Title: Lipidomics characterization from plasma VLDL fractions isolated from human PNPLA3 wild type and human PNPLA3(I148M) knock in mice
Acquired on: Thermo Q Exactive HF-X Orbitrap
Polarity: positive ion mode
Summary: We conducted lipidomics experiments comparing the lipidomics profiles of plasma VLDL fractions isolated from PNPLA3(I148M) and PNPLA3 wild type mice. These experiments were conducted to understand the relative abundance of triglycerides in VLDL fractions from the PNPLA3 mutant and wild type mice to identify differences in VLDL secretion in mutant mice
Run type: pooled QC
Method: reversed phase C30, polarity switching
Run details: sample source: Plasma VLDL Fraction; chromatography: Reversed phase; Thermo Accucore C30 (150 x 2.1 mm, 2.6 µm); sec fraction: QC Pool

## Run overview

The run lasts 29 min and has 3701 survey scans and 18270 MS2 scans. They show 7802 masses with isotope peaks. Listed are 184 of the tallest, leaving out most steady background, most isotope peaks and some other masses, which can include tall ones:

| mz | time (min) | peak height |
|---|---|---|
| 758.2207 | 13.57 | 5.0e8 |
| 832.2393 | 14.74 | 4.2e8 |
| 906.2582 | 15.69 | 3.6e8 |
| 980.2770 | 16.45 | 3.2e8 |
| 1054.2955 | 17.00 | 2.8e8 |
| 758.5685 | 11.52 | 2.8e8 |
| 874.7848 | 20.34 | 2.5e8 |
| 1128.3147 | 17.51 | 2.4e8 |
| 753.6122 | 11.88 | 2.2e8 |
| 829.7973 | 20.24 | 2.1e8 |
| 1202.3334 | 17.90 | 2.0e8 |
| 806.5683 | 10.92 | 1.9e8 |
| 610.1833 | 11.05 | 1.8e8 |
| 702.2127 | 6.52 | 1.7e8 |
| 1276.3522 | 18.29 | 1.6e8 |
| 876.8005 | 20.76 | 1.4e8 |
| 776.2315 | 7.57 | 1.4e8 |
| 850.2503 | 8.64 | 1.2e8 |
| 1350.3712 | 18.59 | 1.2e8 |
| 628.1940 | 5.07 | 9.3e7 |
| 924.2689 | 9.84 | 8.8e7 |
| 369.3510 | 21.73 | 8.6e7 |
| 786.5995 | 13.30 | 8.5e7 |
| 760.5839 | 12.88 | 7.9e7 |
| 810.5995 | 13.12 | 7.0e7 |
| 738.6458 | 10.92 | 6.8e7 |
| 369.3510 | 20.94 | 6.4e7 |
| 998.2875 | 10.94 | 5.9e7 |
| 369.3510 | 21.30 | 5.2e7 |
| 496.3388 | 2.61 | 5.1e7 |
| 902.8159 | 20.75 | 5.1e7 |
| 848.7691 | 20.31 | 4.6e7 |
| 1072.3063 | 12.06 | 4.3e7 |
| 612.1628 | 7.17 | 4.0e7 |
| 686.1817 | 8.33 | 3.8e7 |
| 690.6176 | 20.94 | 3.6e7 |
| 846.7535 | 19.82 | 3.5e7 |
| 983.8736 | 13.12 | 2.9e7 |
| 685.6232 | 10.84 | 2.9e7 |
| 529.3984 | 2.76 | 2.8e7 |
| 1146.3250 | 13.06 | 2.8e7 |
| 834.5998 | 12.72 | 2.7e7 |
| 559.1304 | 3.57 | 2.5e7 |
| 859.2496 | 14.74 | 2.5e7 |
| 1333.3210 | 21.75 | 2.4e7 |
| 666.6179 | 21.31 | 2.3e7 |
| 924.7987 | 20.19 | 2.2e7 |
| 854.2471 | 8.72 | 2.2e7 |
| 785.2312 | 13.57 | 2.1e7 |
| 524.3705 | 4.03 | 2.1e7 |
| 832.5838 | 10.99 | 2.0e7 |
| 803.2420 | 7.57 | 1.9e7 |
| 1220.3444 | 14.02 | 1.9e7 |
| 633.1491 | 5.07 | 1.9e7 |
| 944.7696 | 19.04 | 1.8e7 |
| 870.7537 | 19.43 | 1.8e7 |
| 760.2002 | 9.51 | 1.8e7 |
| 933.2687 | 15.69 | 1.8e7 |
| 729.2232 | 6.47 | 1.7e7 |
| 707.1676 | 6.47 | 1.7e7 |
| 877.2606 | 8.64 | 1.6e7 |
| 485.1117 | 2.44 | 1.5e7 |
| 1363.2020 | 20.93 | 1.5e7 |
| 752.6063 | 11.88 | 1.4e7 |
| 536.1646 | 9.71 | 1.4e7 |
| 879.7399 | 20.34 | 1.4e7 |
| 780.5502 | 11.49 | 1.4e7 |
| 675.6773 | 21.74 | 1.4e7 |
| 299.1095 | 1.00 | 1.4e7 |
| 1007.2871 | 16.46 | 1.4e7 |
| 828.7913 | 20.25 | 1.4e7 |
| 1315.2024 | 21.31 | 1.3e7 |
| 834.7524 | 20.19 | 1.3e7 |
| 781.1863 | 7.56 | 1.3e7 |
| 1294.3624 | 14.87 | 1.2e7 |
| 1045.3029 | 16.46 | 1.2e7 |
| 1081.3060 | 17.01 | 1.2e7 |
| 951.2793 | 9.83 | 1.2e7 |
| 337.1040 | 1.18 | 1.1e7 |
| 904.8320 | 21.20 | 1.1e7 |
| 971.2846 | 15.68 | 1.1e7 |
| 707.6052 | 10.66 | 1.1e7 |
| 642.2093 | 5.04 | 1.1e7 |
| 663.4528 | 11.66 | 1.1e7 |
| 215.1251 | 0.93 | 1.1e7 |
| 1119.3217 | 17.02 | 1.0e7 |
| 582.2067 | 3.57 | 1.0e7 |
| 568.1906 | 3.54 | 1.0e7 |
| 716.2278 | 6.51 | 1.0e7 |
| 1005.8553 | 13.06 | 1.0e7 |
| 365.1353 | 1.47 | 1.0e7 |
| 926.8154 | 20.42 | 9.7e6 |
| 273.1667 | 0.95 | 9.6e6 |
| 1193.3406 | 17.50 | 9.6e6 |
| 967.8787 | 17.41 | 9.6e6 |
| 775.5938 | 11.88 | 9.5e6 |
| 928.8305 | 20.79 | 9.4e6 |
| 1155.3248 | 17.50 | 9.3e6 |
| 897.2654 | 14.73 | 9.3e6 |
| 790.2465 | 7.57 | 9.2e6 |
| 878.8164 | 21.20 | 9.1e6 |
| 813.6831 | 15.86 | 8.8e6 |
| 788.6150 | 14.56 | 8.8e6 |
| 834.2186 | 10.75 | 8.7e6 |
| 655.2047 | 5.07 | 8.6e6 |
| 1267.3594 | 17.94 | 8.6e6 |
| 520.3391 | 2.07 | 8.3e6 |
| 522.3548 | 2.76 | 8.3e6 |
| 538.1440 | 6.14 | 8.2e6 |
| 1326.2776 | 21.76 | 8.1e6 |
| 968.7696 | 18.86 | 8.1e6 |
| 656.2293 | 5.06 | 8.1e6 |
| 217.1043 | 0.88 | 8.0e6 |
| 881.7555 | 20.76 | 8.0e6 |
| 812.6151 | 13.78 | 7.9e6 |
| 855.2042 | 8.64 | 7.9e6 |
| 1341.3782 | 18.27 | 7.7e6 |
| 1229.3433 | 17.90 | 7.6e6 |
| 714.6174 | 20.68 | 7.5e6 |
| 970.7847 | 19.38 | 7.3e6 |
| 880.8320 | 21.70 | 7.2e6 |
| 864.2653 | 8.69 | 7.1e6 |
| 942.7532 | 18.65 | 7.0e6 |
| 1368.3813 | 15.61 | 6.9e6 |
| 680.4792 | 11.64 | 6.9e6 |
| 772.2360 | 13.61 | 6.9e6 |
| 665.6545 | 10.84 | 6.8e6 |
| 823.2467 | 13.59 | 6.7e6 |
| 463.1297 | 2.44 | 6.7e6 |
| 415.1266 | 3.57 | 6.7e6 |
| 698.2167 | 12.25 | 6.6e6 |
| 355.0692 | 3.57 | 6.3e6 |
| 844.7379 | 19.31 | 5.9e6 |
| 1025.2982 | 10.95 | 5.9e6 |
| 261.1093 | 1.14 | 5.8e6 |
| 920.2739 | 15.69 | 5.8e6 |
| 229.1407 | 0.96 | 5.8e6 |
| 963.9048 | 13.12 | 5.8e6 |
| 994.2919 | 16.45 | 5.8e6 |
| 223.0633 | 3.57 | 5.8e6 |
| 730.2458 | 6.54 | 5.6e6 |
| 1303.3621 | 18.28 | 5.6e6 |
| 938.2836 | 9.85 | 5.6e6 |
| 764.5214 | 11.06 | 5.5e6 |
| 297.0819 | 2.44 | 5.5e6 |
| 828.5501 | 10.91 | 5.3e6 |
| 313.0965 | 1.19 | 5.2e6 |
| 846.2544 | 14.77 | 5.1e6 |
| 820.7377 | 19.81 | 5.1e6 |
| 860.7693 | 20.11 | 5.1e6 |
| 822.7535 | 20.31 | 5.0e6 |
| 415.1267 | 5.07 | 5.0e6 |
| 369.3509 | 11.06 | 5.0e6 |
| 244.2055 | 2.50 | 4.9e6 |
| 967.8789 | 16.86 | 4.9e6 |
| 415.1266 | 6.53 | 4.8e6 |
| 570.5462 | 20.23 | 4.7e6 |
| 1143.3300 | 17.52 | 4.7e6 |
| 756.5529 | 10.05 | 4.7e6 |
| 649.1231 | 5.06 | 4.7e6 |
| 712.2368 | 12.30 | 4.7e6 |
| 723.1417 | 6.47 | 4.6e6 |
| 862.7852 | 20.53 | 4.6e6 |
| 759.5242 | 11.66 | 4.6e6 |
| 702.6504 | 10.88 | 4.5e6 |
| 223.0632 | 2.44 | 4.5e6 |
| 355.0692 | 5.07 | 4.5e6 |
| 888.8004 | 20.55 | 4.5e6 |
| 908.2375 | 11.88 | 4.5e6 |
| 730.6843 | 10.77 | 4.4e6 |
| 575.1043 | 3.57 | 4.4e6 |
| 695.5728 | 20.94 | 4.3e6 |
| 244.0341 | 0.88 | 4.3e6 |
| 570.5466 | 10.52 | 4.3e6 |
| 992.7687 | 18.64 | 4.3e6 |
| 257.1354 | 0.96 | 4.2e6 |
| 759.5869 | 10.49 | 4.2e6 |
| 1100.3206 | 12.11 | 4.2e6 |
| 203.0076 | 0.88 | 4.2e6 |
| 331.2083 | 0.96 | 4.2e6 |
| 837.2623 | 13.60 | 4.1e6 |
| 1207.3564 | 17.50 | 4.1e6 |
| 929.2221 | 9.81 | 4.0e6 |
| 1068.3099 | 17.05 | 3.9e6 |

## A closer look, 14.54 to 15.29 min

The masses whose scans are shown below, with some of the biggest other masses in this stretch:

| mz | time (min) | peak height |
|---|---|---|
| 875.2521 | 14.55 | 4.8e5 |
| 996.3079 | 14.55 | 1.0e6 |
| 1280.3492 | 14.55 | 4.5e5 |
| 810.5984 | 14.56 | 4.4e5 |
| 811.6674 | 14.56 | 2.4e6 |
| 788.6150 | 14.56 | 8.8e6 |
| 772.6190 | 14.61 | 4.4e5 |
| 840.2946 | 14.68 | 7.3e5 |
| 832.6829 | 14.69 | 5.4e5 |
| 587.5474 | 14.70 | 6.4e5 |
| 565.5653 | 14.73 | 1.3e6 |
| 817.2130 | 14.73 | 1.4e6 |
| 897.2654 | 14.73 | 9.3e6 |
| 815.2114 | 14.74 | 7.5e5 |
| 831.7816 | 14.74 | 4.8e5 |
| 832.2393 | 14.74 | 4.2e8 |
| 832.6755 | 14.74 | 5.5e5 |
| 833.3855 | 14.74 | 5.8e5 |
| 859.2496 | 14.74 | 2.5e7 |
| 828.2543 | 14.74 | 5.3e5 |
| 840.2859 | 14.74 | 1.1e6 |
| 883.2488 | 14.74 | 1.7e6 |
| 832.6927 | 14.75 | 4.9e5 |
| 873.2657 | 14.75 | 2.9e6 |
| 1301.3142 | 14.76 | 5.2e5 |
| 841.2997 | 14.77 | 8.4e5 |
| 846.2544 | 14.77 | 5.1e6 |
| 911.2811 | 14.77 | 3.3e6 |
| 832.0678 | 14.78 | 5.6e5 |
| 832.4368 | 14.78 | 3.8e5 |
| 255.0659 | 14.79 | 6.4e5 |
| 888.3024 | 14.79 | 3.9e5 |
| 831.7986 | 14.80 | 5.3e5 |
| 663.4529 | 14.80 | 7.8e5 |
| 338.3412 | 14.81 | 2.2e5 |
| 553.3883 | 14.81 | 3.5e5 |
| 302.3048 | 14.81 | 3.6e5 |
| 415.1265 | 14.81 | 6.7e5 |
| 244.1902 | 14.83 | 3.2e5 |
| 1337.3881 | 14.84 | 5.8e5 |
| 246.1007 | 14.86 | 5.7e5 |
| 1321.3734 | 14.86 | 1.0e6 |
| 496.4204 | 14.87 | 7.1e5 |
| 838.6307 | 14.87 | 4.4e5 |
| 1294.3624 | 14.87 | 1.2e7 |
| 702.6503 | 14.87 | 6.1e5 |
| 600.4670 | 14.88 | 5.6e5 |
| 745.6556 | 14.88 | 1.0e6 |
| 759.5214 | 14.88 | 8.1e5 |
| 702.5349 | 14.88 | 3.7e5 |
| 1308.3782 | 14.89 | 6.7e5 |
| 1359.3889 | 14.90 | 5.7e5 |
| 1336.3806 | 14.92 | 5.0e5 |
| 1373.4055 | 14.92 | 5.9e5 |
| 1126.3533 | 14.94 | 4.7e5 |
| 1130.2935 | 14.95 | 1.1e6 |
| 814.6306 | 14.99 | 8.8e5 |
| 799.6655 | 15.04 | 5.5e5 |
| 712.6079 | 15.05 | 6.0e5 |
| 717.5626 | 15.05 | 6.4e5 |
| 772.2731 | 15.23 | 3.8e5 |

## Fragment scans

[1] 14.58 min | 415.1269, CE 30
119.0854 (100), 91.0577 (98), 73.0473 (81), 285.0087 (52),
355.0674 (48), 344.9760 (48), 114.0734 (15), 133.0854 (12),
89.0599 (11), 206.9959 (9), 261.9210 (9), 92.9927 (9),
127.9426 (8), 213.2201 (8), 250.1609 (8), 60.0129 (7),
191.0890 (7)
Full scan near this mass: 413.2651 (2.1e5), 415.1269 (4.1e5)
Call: Reads as siloxane background ion.

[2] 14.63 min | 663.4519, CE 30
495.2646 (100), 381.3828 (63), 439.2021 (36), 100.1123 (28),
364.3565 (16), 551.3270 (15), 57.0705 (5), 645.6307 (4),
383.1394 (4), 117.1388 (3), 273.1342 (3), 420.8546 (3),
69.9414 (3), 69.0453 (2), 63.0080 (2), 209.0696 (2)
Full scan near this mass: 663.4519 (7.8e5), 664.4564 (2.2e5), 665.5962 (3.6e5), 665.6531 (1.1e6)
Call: Best ion formula, uncertain: C42H64O4P+. A better scan would help confirm this.

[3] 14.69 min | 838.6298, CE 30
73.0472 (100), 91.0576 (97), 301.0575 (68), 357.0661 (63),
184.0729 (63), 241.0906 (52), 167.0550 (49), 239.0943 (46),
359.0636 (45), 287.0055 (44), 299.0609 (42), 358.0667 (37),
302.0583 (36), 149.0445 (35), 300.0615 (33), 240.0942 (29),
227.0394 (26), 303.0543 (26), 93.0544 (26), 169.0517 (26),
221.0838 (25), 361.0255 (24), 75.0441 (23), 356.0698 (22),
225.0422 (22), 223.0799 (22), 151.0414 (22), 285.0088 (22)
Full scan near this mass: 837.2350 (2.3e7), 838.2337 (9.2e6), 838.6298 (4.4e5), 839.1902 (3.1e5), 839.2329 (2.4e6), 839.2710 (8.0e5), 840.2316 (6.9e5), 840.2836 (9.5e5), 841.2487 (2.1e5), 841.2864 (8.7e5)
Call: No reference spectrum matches. No confident formula. Low-mass fragments fit 149.0445 C5H9O5+, 93.0544 C3H9O3+, 75.0441 C3H7O2+. The spectrum may be mixed.

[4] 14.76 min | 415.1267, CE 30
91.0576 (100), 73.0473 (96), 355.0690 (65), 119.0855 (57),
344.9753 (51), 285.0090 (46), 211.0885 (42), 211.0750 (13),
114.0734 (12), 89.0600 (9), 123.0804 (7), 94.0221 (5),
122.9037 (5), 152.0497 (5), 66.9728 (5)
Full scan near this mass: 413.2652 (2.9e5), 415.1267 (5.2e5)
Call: Reads as siloxane background ion.

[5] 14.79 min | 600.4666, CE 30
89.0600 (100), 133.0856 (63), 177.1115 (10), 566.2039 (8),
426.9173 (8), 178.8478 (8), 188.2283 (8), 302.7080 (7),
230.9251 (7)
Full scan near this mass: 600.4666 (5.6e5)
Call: [M+NH4]+ of C30H62O10: Polidocanol, CCCCCCCCCCCCOCCOCCOCCOCCOCCOCCOCCOCCOCCO, or an isomer much like it. Class: Organooxygen compounds.
Assigned peaks: m/z 89.0600 C4H9O2+; m/z 133.0856 C6H13O3+; m/z 177.1115 C8H17O4+
Structure candidates for C30H62O10 [M+NH4]+, most likely first: 43% Polidocanol, CCCCCCCCCCCCOCCOCCOCCOCCOCCOCCOCCOCCOCCO; 57% other

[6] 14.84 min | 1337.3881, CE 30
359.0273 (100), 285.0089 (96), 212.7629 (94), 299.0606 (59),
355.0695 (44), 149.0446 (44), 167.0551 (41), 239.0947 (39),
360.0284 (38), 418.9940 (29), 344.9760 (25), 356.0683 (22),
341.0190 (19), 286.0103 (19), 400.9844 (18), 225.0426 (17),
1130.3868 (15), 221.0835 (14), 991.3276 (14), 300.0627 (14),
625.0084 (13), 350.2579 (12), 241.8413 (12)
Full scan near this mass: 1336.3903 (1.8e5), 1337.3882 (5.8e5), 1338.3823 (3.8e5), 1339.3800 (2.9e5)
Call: Reads as siloxane background ion.

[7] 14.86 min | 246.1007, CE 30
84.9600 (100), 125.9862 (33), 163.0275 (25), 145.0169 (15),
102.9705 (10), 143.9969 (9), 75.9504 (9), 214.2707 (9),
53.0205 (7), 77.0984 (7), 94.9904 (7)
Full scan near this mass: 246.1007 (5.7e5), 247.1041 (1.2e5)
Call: Reads as calcium adduct ion (CaC9H20NO4+).

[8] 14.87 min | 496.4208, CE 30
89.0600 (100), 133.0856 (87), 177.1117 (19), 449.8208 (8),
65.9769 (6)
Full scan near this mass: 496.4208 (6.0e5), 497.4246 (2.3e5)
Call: [M+NH4]+ of C26H54O7; a weak lead is 3,6,9,12,15,18-Hexaoxadotriacontan-1-ol, CCCCCCCCCCCCCCOCCOCCOCCOCCOCCOCCO or something close to it. Class: Organooxygen compounds.
Structure candidates for C26H54O7 [M+NH4]+, most likely first: 28% 3,6,9,12,15,18-Hexaoxadotriacontan-1-ol, CCCCCCCCCCCCCCOCCOCCOCCOCCOCCOCCO; 72% other

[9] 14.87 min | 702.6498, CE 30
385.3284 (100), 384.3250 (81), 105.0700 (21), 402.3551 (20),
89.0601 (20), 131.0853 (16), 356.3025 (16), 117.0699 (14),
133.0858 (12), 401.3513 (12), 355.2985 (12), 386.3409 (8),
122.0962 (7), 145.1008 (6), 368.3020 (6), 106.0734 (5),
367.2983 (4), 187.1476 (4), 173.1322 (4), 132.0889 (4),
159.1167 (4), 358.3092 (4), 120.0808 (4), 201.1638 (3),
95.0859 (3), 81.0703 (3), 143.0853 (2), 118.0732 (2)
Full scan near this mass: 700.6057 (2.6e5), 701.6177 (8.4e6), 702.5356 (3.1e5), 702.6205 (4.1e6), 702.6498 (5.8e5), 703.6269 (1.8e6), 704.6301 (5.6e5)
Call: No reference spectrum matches. No confident formula. Low-mass fragments fit 145.1008 C11H13+, 133.0858 C6H13O3+, 131.0853 C10H11+, 122.0962 C8H12N+, 117.0699 C9H9+, 105.0700 C8H9+, 89.0601 C4H9O2+. The spectrum may be mixed.

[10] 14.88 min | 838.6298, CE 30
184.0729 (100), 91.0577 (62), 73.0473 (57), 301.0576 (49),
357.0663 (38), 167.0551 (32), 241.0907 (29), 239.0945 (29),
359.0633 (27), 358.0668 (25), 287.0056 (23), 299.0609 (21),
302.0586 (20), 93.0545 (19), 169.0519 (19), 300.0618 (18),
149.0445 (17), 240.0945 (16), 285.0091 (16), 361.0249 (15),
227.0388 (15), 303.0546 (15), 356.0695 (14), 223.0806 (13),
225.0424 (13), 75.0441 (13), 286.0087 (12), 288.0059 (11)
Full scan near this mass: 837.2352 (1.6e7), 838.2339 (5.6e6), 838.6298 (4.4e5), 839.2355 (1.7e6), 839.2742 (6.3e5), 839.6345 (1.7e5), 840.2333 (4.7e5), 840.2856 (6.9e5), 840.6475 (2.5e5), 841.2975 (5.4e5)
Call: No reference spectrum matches. No confident formula. Low-mass fragments fit 149.0445 C5H9O5+, 93.0545 C3H9O3+, 75.0441 C3H7O2+. The spectrum may be mixed.

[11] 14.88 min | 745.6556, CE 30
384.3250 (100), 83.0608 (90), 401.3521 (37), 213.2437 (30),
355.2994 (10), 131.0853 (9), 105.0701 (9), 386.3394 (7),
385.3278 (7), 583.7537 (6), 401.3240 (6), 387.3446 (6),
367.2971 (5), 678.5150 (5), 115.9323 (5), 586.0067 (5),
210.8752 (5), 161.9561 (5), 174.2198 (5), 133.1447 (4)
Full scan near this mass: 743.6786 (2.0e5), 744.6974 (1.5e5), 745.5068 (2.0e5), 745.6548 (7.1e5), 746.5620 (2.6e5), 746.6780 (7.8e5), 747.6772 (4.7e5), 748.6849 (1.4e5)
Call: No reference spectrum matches. No confident formula. Low-mass fragments fit 131.0853 C10H11+, 105.0701 C8H9+, 83.0608 C4H7N2+.

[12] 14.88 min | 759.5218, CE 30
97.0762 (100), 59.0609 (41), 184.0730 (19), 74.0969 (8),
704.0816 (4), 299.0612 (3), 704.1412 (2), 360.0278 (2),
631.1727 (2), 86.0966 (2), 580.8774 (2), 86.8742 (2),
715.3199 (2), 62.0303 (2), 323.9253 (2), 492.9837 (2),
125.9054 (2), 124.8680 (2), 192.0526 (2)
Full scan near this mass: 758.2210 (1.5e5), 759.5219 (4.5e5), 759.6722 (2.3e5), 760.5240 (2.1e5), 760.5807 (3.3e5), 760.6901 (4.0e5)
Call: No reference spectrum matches. No confident formula. Low-mass fragments fit 97.0762 C5H9N2+, 74.0969 C4H12N+, 59.0609 C2H7N2+.

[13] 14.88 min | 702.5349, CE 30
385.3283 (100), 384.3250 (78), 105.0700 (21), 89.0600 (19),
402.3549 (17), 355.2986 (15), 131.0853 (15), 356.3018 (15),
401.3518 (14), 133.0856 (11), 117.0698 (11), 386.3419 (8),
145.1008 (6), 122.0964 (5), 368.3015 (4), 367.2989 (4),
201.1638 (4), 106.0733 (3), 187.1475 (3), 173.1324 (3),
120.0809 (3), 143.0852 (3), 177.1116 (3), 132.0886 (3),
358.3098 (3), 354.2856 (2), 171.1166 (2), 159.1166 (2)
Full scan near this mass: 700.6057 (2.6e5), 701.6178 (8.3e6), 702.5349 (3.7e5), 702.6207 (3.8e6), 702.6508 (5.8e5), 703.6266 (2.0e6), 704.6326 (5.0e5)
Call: Best ion formula, uncertain: C35H76NO12+. This spectrum alone may not be enough to confirm it. The spectrum may be mixed.

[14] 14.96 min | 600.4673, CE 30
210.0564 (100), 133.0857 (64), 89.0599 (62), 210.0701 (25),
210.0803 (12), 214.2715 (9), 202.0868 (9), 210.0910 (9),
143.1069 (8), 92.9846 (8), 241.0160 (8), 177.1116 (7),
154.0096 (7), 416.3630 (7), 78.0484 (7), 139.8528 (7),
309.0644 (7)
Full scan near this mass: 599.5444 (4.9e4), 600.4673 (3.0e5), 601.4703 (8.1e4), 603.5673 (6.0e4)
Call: The ion is C30H66NO10+. A better scan would help confirm this.

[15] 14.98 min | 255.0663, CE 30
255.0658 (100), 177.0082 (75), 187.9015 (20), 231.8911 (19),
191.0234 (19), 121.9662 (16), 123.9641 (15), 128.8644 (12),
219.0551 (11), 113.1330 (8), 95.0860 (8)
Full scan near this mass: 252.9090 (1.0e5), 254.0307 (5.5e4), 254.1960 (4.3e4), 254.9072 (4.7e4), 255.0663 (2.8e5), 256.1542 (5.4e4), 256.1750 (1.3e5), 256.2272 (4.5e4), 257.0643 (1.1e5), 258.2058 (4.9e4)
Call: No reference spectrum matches. No confident formula.

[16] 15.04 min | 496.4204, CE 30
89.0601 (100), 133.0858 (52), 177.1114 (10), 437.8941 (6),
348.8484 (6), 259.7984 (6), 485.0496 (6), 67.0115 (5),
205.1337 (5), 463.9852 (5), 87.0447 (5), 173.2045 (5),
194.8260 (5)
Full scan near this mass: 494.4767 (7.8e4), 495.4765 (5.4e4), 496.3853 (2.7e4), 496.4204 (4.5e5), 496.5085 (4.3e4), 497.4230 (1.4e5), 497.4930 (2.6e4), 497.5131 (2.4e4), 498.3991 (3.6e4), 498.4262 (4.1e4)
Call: Best ion formula, uncertain: C26H58NO7+. This spectrum alone may not be enough to confirm it.
Assigned peaks: m/z 87.0447 C4H7O2+
Structure candidates for C26H54O7 [M+NH4]+, most likely first: 20% 3,6,9,12,15,18-Hexaoxadotriacontan-1-ol, CCCCCCCCCCCCCCOCCOCCOCCOCCOCCOCCO; 3% CCCCCCCCCCCCC(C)OCCOCCOCCOCCOCCOCCO (in silico); 77% other

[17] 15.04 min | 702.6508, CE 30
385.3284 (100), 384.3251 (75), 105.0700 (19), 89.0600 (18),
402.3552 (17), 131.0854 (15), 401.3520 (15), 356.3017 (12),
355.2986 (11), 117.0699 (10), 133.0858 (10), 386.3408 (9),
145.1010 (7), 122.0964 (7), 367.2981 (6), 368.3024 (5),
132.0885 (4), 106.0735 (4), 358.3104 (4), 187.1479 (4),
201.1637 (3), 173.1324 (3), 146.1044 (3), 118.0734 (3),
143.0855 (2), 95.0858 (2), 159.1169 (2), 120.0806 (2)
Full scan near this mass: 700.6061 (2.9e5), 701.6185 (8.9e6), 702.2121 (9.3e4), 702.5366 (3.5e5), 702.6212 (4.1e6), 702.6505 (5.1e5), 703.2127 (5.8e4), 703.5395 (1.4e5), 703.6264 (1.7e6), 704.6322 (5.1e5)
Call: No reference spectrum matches. No confident formula. Low-mass fragments fit 145.1010 C11H13+, 133.0858 C6H13O3+, 131.0854 C10H11+, 122.0964 C8H12N+, 117.0699 C9H9+, 105.0700 C8H9+, 89.0600 C4H9O2+. The spectrum may be mixed.

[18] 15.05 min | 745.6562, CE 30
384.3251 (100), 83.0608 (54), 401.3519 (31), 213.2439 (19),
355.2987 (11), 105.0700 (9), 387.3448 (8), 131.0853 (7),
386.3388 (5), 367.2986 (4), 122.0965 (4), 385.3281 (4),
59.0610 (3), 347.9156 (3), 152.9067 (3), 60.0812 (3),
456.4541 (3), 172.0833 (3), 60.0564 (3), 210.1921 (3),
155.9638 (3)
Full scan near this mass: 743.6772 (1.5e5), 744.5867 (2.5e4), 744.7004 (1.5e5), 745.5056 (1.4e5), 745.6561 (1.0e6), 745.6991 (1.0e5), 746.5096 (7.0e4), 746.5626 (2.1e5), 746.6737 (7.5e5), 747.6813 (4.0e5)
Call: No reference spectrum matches. No confident formula. Low-mass fragments fit 131.0853 C10H11+, 105.0700 C8H9+, 83.0608 C4H7N2+.

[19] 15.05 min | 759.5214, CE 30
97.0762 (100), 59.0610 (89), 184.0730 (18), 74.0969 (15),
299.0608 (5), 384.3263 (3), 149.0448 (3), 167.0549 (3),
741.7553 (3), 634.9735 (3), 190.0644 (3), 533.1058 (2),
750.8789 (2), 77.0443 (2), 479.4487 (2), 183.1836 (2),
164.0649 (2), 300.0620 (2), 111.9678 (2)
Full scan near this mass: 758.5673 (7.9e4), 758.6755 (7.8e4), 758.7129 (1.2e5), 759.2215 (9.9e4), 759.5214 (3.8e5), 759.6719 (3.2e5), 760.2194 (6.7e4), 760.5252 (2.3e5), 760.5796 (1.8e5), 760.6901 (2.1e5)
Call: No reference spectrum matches. No confident formula. Low-mass fragments fit 97.0762 C5H9N2+, 74.0969 C4H12N+. The spectrum may be mixed.

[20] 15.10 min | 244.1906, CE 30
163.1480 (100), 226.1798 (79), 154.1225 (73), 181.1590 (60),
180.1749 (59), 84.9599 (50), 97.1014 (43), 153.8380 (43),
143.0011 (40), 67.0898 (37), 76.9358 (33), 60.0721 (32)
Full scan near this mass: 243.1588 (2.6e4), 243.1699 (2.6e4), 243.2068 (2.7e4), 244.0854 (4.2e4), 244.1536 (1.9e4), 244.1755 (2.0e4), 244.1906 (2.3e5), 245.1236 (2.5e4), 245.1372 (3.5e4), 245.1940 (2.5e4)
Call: [M+H]+ of C13H25NO3; probably N-Undecanoylglycine, CCCCCCCCCCC(=O)NCC(=O)O or a near isomer.
Assigned peaks: m/z 97.1014 C7H13+; m/z 154.1225 C9H16NO+ (C4H10O2 lost); m/z 163.1480 C12H19+; m/z 180.1749 C12H22N+ (CH2O2 + H2O lost); m/z 181.1590 C12H21O+ (CH5NO2 lost); m/z 226.1798 C13H24NO2+ (H2O lost)

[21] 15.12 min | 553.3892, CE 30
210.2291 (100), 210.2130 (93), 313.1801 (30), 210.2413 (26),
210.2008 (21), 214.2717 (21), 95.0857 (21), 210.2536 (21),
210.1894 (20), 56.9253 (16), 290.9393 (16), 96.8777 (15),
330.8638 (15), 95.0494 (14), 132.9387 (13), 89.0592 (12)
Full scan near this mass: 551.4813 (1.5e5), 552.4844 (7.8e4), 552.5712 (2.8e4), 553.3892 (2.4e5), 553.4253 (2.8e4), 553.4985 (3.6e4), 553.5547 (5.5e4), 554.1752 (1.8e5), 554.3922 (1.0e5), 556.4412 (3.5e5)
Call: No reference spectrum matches. No confident formula. Low-mass fragments fit 95.0857 C7H11+, 95.0494 C6H7O+.

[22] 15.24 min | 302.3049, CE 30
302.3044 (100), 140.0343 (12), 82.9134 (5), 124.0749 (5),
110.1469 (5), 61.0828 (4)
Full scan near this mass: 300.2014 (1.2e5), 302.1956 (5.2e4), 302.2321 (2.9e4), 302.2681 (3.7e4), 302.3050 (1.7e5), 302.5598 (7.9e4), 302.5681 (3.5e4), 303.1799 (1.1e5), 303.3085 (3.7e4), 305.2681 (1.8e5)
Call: Best ion formula, uncertain: C18H40NO2+. The spectrum may be mixed.

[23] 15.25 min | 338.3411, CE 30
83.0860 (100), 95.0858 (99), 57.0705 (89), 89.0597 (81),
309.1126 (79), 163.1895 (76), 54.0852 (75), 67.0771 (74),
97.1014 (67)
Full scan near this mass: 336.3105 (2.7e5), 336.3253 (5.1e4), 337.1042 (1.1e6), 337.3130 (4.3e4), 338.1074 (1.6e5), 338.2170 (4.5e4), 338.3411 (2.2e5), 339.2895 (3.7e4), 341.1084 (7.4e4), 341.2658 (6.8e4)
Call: Best ion formula, uncertain: C22H44NO+.

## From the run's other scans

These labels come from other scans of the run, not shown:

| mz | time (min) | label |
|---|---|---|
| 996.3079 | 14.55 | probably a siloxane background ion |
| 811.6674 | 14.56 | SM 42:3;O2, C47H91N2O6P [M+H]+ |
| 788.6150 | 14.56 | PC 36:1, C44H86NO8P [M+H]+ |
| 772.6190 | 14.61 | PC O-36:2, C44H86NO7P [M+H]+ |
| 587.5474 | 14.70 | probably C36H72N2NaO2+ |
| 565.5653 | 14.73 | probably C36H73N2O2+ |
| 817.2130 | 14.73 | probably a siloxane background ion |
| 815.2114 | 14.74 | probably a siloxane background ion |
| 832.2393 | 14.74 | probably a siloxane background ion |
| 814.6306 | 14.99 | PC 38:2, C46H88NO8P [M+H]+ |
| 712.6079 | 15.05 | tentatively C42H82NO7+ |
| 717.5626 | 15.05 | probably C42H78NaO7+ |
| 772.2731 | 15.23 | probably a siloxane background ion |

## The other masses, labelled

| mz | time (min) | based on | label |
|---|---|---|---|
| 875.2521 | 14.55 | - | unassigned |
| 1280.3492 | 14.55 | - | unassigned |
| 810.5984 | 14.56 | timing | probably [M+Na]+ of the molecule that gives 788.6150 (PC 36:1) |
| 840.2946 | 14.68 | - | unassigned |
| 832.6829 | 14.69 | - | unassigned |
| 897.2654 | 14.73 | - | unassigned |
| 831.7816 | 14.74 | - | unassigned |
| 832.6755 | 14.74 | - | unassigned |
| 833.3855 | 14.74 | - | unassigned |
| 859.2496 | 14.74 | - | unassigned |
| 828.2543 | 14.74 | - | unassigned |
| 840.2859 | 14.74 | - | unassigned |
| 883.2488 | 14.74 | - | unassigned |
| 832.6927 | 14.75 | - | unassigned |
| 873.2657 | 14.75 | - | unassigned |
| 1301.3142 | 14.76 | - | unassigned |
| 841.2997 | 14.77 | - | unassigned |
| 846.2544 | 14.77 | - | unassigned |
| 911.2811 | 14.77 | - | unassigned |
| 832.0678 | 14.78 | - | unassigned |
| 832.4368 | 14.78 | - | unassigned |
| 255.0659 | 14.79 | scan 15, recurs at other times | unassigned (perhaps background, or a peak's tail) |
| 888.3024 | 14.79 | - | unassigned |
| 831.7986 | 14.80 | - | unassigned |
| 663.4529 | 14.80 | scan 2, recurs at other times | tentatively C42H64O4P+ (perhaps background, or a peak's tail) |
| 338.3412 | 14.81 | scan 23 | tentatively C22H44NO+ |
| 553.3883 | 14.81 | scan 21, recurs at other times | unassigned (perhaps background, or a peak's tail) |
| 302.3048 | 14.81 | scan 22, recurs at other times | tentatively C18H40NO2+ (the spectrum may be mixed) (perhaps background, or a peak's tail) |
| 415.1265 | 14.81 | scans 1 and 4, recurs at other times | probably a siloxane background ion (perhaps background, or a peak's tail) |
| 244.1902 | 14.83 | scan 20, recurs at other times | likely N-Undecanoylglycine or an isomer, C13H25NO3 [M+H]+ (perhaps background, or a peak's tail) |
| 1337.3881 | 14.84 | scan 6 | probably a siloxane background ion |
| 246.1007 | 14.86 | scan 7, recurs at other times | probably a calcium adduct ion (perhaps background, or a peak's tail) |
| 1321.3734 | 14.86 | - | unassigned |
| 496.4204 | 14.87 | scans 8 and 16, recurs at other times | tentatively 3,6,9,12,15,18-Hexaoxadotriacontan-1-ol or an isomer, C26H54O7 [M+NH4]+, usually a lab contaminant (perhaps background, or a peak's tail) |
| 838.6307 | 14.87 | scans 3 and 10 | unassigned |
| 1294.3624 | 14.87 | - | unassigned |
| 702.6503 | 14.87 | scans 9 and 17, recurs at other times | unassigned (perhaps background, or a peak's tail) |
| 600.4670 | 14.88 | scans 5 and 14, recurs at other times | Polidocanol or an isomer, C30H62O10 [M+NH4]+, usually a lab contaminant (perhaps background, or a peak's tail) |
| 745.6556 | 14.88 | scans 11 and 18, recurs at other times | unassigned (perhaps background, or a peak's tail) |
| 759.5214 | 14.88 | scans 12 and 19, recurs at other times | unassigned (perhaps background, or a peak's tail) |
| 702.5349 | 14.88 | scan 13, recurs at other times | tentatively C35H76NO12+ (the spectrum may be mixed) (perhaps background, or a peak's tail) |
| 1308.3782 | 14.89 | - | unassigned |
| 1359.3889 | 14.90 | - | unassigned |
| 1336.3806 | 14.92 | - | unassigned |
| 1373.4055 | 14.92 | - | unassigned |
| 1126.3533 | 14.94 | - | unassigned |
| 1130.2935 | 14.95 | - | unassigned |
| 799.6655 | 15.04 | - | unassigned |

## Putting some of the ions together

- At 14.56 min, 2 masses probably come from one molecule, PC 36:1 (C44H86NO8P): 788.6150 [M+H]+ and 810.5984 [M+Na]+.